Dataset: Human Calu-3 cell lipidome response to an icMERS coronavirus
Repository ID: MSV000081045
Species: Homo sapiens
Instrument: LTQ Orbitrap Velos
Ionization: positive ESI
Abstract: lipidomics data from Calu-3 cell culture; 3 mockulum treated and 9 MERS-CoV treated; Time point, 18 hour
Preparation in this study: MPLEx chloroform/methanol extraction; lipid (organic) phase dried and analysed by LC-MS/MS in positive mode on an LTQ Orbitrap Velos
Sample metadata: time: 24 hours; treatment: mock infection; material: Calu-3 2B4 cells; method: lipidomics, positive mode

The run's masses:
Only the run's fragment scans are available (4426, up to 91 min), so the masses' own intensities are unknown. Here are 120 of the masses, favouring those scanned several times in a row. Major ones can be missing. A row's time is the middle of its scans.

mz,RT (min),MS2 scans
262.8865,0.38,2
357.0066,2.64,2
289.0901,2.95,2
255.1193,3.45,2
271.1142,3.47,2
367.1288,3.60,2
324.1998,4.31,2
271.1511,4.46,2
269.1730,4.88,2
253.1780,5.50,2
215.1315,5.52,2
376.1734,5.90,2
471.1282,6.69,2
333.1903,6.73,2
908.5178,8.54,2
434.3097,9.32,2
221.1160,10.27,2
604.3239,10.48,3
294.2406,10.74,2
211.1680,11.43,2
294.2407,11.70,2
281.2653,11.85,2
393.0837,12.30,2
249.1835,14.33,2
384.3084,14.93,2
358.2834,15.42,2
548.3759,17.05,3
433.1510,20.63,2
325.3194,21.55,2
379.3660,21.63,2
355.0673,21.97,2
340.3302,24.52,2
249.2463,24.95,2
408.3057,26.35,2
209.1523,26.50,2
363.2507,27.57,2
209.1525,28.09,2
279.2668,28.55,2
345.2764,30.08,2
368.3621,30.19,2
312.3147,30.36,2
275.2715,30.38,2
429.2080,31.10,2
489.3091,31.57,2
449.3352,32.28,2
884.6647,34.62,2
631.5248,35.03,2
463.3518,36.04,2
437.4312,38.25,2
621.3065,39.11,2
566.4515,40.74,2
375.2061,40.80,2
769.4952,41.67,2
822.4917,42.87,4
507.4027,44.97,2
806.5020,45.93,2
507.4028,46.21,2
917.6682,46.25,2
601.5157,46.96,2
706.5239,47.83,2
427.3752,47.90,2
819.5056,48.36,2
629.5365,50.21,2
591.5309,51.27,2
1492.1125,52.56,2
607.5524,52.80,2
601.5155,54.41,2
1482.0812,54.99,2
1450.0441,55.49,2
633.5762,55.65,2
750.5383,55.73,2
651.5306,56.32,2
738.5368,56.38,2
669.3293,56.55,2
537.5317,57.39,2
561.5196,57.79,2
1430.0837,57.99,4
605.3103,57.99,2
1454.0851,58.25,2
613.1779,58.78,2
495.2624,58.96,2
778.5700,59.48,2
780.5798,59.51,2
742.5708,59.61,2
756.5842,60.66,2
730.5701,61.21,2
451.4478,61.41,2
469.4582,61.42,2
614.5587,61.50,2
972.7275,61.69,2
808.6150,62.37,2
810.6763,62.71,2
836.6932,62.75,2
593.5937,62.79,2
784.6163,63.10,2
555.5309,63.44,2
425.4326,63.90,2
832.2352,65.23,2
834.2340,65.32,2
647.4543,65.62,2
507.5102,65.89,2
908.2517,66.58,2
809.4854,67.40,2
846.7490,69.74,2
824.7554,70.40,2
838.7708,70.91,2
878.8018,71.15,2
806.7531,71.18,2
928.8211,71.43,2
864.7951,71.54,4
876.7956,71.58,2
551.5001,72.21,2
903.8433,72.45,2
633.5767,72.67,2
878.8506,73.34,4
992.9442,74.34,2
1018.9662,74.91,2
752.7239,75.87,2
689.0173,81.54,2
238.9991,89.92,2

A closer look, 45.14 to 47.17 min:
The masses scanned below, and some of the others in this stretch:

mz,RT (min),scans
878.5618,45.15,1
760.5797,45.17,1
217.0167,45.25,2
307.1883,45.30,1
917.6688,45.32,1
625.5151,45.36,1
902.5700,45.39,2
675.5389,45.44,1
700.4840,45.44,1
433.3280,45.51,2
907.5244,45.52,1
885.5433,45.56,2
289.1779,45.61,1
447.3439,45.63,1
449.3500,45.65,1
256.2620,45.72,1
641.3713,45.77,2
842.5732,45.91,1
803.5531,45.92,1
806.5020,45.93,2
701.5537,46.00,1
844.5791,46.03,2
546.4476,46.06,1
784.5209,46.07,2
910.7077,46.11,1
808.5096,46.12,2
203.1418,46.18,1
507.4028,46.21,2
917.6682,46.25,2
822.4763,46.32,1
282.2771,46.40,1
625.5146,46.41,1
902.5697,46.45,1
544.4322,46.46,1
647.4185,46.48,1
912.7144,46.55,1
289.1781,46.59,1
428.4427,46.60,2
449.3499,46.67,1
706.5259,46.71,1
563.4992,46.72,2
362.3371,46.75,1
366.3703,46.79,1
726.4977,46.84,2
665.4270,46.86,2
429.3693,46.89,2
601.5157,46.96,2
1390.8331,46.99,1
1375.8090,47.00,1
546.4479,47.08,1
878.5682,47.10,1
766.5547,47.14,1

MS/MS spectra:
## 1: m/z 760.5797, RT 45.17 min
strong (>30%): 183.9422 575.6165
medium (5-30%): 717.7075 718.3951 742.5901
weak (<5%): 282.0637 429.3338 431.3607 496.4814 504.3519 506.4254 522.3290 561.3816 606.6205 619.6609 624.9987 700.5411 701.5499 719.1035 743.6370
Composition C42H83NO8P+; not identified further.

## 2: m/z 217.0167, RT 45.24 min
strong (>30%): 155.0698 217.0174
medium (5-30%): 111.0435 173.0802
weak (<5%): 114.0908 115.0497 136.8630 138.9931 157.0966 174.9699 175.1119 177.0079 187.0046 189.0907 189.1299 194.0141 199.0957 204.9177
Formula: undetermined. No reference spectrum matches.

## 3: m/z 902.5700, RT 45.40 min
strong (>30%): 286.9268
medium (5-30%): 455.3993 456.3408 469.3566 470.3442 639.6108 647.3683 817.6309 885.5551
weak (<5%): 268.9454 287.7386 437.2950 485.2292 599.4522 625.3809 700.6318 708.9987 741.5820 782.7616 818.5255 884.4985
Composition C47H85NO13P+; not identified further. This ion alone may not settle the call. Much of the strong signal is not assigned to this ion.

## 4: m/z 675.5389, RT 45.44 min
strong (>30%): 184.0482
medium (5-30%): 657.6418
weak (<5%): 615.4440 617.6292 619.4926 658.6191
Best ion formula, uncertain: C37H76N2O6P+. Confidence 0.83.

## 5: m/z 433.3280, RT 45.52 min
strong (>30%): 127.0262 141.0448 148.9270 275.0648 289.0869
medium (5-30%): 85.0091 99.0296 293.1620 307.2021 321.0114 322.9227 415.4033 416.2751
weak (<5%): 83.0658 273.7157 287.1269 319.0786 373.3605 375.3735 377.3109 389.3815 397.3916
Best ion formula, uncertain: C27H45O4+. This scan alone may not settle the call. Much of the strong signal is not assigned to this ion.

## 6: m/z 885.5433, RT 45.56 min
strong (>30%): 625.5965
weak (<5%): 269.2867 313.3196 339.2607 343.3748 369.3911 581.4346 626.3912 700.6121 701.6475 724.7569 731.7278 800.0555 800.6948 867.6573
Composition C47H82O13P+; not identified further. This scan alone may not settle the call.

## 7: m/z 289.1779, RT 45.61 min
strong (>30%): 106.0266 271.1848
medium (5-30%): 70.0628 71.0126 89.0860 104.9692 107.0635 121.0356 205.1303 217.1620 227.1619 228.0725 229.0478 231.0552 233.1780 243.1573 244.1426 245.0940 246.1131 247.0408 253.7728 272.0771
Best ion formula, uncertain: C18H25O3+. This scan alone may not settle the call. Much of the strong signal is not assigned to this ion.

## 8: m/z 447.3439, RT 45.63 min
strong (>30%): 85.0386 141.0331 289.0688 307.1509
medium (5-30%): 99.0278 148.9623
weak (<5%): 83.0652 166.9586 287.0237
Composition C28H47O4+; not identified further. This scan alone may not settle the call. Much of the strong signal is not assigned to this ion.

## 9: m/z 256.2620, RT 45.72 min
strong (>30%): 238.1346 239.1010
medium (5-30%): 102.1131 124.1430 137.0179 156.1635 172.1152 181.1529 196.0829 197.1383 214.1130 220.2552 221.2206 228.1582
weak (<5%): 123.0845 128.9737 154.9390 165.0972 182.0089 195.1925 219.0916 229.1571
Best ion formula, uncertain: C16H34NO+. Much of the strong signal is not assigned to this ion.

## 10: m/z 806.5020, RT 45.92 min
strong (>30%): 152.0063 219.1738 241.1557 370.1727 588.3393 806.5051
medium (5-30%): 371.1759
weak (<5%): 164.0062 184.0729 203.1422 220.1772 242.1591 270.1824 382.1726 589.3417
[M+Na]+ of C48H69N3O6; a weak lead is CC(C)Cc1cc(Cn2c(=O)n(Cc3cc(CC(C)C)c(O)c(C(C)(C)C)c3)c(=O)n(Cc3cc(CC(C)C)c(O)c(C(C)(C)C)c3)c2=O)cc(C(C)(C)C)c1O or something close to it. Confidence 0.50.
Assigned peaks:
- 152.0063 C3H3N3NaO3+
- 219.1738 C15H23O+
- 241.1557 C15H22NaO+
- 370.1727 C18H25N3NaO4+
- 806.5051 C48H69N3NaO6+ precursor

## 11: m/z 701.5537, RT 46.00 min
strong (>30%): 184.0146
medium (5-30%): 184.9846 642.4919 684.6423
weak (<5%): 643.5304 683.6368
Probably SM 34:2;O2, C39H77N2O6P, as [M+H]+. This scan alone may not settle the call. Confidence 0.71.
Assigned peaks:
- 184.0146 C7H7NO3P+

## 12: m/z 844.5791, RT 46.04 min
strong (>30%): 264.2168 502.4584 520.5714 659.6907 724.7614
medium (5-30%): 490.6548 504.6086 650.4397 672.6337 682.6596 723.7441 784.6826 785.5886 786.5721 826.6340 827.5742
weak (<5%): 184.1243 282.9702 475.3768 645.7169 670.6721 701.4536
Best ion formula, uncertain: C49H83NO8P+. This scan alone may not settle the call.

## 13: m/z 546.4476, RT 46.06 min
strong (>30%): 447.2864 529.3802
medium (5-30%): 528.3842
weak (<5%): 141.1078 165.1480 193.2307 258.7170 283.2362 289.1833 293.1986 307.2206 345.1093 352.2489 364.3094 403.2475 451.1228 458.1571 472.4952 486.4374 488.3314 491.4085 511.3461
Best ion formula, uncertain: C34H60NO4+. This scan alone may not settle the call. Much of the strong signal is not assigned to this ion.

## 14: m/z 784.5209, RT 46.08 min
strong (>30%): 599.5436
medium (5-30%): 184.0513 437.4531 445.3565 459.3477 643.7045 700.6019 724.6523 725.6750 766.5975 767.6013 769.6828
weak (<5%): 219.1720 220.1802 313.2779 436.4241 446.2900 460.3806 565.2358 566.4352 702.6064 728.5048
Best ion formula, uncertain: C48H70N3O6+. This ion alone may not settle the call.

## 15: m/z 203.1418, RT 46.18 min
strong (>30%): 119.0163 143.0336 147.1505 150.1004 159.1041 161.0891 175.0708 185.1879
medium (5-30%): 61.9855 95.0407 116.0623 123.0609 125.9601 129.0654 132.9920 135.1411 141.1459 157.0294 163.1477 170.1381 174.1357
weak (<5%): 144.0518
By mass alone: 163.1477 C12H19+. Formula: undetermined. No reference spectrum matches.

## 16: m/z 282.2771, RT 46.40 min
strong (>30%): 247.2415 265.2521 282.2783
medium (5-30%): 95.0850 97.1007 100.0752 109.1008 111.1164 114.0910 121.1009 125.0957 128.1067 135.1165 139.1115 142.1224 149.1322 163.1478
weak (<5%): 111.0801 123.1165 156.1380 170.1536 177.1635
Tentatively the lipid FA 18:1 amide (C18H35NO, [M+H]+). Confidence 0.61.
Assigned peaks:
- 95.0850 C7H11+ (C11H25NO lost)
- 97.1007 C7H13+ (C11H23NO lost)
- 100.0752 C5H10NO+ (C13H26 lost)
- 109.1008 C8H13+ (C10H23NO lost)
- 111.0801 C7H11O+ (C11H25N lost)
- 111.1164 C8H15+ (C10H21NO lost)
- 114.0910 C6H12NO+ (C12H24 lost)
- 121.1009 C9H13+
- 123.1165 C9H15+ (C9H21NO lost)
- 125.0957 C8H13O+ (C10H23N lost)
- 128.1067 C7H14NO+ (C11H22 lost)
- 135.1165 C10H15+
- 139.1115 C9H15O+ (C9H21N lost)
- 142.1224 C8H16NO+ (C10H20 lost)
- 149.1322 C11H17+
- 156.1380 C9H18NO+ (C9H18 lost)
- 170.1536 C10H20NO+ (C8H16 lost)
- 247.2415 C18H31+ (H2O + NH3 lost)
- 265.2521 C18H33O+ (NH3 lost)
- 282.2783 C18H36NO+ precursor

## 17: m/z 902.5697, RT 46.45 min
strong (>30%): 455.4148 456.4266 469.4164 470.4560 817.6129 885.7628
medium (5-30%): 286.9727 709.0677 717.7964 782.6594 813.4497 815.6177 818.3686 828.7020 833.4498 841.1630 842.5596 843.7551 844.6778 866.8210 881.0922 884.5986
Best ion formula, uncertain: C47H85NO13P+.

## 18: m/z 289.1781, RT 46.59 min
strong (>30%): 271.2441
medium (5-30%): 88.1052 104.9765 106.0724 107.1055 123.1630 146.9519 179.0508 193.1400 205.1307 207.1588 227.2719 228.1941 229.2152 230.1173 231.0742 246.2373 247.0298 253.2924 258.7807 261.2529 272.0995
Best ion formula, uncertain: C18H25O3+. This scan alone may not settle the call. Much of the strong signal is not assigned to this ion.

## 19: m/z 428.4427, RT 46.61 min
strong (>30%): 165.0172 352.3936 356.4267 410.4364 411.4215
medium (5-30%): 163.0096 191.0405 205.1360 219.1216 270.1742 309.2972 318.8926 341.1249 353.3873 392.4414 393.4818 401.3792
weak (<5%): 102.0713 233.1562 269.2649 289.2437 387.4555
Best ion formula, uncertain: C27H58NO2+.

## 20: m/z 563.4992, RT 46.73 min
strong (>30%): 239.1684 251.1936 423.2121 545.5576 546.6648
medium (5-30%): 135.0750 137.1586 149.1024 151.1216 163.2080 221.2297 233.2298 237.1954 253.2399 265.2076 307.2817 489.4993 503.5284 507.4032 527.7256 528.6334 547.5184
Composition C36H67O4+; not identified further. This scan alone may not settle the call.

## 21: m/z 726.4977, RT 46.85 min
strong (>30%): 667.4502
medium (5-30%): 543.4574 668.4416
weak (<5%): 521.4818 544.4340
Likely formula C38H74NO8P ([M+Na]+, ion C38H74NNaO8P+). This scan alone may not settle the call. Confidence 0.81.

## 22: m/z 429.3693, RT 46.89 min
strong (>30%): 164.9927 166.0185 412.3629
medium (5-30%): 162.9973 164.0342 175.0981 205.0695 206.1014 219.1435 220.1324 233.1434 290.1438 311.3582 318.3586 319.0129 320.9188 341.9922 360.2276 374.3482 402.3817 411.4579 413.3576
Composition C29H49O2+; not identified further. This scan alone may not settle the call. Much of the strong signal is not assigned to this ion.

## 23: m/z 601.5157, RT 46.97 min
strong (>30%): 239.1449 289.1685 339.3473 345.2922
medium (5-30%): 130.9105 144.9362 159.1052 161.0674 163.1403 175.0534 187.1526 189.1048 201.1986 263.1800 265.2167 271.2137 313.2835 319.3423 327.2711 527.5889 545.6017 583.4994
Composition C39H69O4+; not identified further. This scan alone may not settle the call.

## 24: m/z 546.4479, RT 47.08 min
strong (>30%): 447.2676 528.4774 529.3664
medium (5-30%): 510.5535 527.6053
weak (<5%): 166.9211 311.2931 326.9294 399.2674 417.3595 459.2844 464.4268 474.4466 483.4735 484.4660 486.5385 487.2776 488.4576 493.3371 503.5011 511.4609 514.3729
Best ion formula, uncertain: C34H60NO4+. This scan alone may not settle the call. Much of the strong signal is not assigned to this ion.

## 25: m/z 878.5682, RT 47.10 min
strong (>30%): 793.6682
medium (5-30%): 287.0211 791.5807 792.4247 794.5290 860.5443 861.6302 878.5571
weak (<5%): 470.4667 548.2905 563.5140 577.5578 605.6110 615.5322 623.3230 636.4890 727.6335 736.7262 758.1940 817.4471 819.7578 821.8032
Best ion formula, uncertain: C45H85NO13P+. This ion alone may not settle the call. Much of the strong signal is not assigned to this ion.

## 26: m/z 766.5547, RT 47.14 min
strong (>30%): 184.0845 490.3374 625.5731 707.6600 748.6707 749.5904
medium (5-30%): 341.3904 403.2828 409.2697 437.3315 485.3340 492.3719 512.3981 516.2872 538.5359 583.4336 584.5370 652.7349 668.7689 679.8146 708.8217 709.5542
Best ion formula, uncertain: C40H81NO10P+.

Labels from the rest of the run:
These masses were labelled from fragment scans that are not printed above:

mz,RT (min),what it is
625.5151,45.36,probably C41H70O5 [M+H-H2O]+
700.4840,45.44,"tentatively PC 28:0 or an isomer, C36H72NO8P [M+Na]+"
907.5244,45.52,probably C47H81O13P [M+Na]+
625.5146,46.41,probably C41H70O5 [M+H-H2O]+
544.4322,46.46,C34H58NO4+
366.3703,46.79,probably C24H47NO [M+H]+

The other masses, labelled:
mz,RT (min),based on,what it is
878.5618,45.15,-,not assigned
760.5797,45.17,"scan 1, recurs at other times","probably C42H83NO8P+ (perhaps background, or a peak's tail)"
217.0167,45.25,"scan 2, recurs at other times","not assigned (perhaps background, or a peak's tail)"
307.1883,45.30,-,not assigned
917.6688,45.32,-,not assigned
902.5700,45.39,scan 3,probably C47H85NO13P+ (the spectrum may be mixed)
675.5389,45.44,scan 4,tentatively C37H76N2O6P+
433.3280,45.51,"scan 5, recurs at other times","tentatively C27H45O4+ (the spectrum may be mixed) (perhaps background, or a peak's tail)"
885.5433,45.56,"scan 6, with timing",probably [M+H]+ of the molecule that gives 907.5244 (C47H81O13P)
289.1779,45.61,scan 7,tentatively C18H25O3+ (the spectrum may be mixed)
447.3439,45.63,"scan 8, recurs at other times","probably C28H47O4+ (the spectrum may be mixed) (perhaps background, or a peak's tail)"
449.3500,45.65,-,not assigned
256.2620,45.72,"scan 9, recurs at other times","tentatively C16H34NO+ (the spectrum may be mixed) (perhaps background, or a peak's tail)"
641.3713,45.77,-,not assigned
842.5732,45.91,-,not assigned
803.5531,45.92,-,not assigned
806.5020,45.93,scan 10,"tentatively CC(C)Cc1cc(Cn2c(=O)n(Cc3cc(CC(C)C)c(O)c(C(C)(C)C)c3)c(=O)n(Cc3cc(CC(C)C)c(O)c(C(C)(C)C)c3)c2=O)cc(C(C)(C)C)c1O or an isomer, C48H69N3O6 [M+Na]+, usually a lab contaminant"
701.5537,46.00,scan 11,"likely SM 34:2;O2, C39H77N2O6P [M+H]+"
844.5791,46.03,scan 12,tentatively C49H83NO8P+
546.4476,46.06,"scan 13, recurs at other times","tentatively C34H60NO4+ (the spectrum may be mixed) (perhaps background, or a peak's tail)"
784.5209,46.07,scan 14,tentatively C48H70N3O6+
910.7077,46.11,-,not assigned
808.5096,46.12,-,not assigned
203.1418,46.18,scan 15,not assigned
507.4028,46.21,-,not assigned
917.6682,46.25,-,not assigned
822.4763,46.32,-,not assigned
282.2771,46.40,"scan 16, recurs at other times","tentatively FA 18:1 amide, C18H35NO [M+H]+, usually a lab contaminant (perhaps background, or a peak's tail)"
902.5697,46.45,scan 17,tentatively C47H85NO13P+
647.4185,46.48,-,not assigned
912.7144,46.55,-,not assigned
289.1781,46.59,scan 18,tentatively C18H25O3+ (the spectrum may be mixed)
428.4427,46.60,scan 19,tentatively C27H58NO2+
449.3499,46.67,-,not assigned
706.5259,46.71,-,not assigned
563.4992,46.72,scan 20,probably C36H67O4+
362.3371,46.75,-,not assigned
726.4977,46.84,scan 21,probably C38H74NO8P [M+Na]+
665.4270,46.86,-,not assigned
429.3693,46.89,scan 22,probably C29H49O2+ (the spectrum may be mixed)
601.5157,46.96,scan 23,probably C39H69O4+
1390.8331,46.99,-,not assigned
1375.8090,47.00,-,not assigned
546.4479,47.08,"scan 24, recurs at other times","tentatively C34H60NO4+ (the spectrum may be mixed) (perhaps background, or a peak's tail)"
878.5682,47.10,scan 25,tentatively C45H85NO13P+ (the spectrum may be mixed)
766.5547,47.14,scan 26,tentatively C40H81NO10P+

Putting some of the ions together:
- At 45.52 min, 2 masses probably come from one molecule, C47H81O13P: 907.5244 [M+Na]+ and 885.5433 [M+H]+.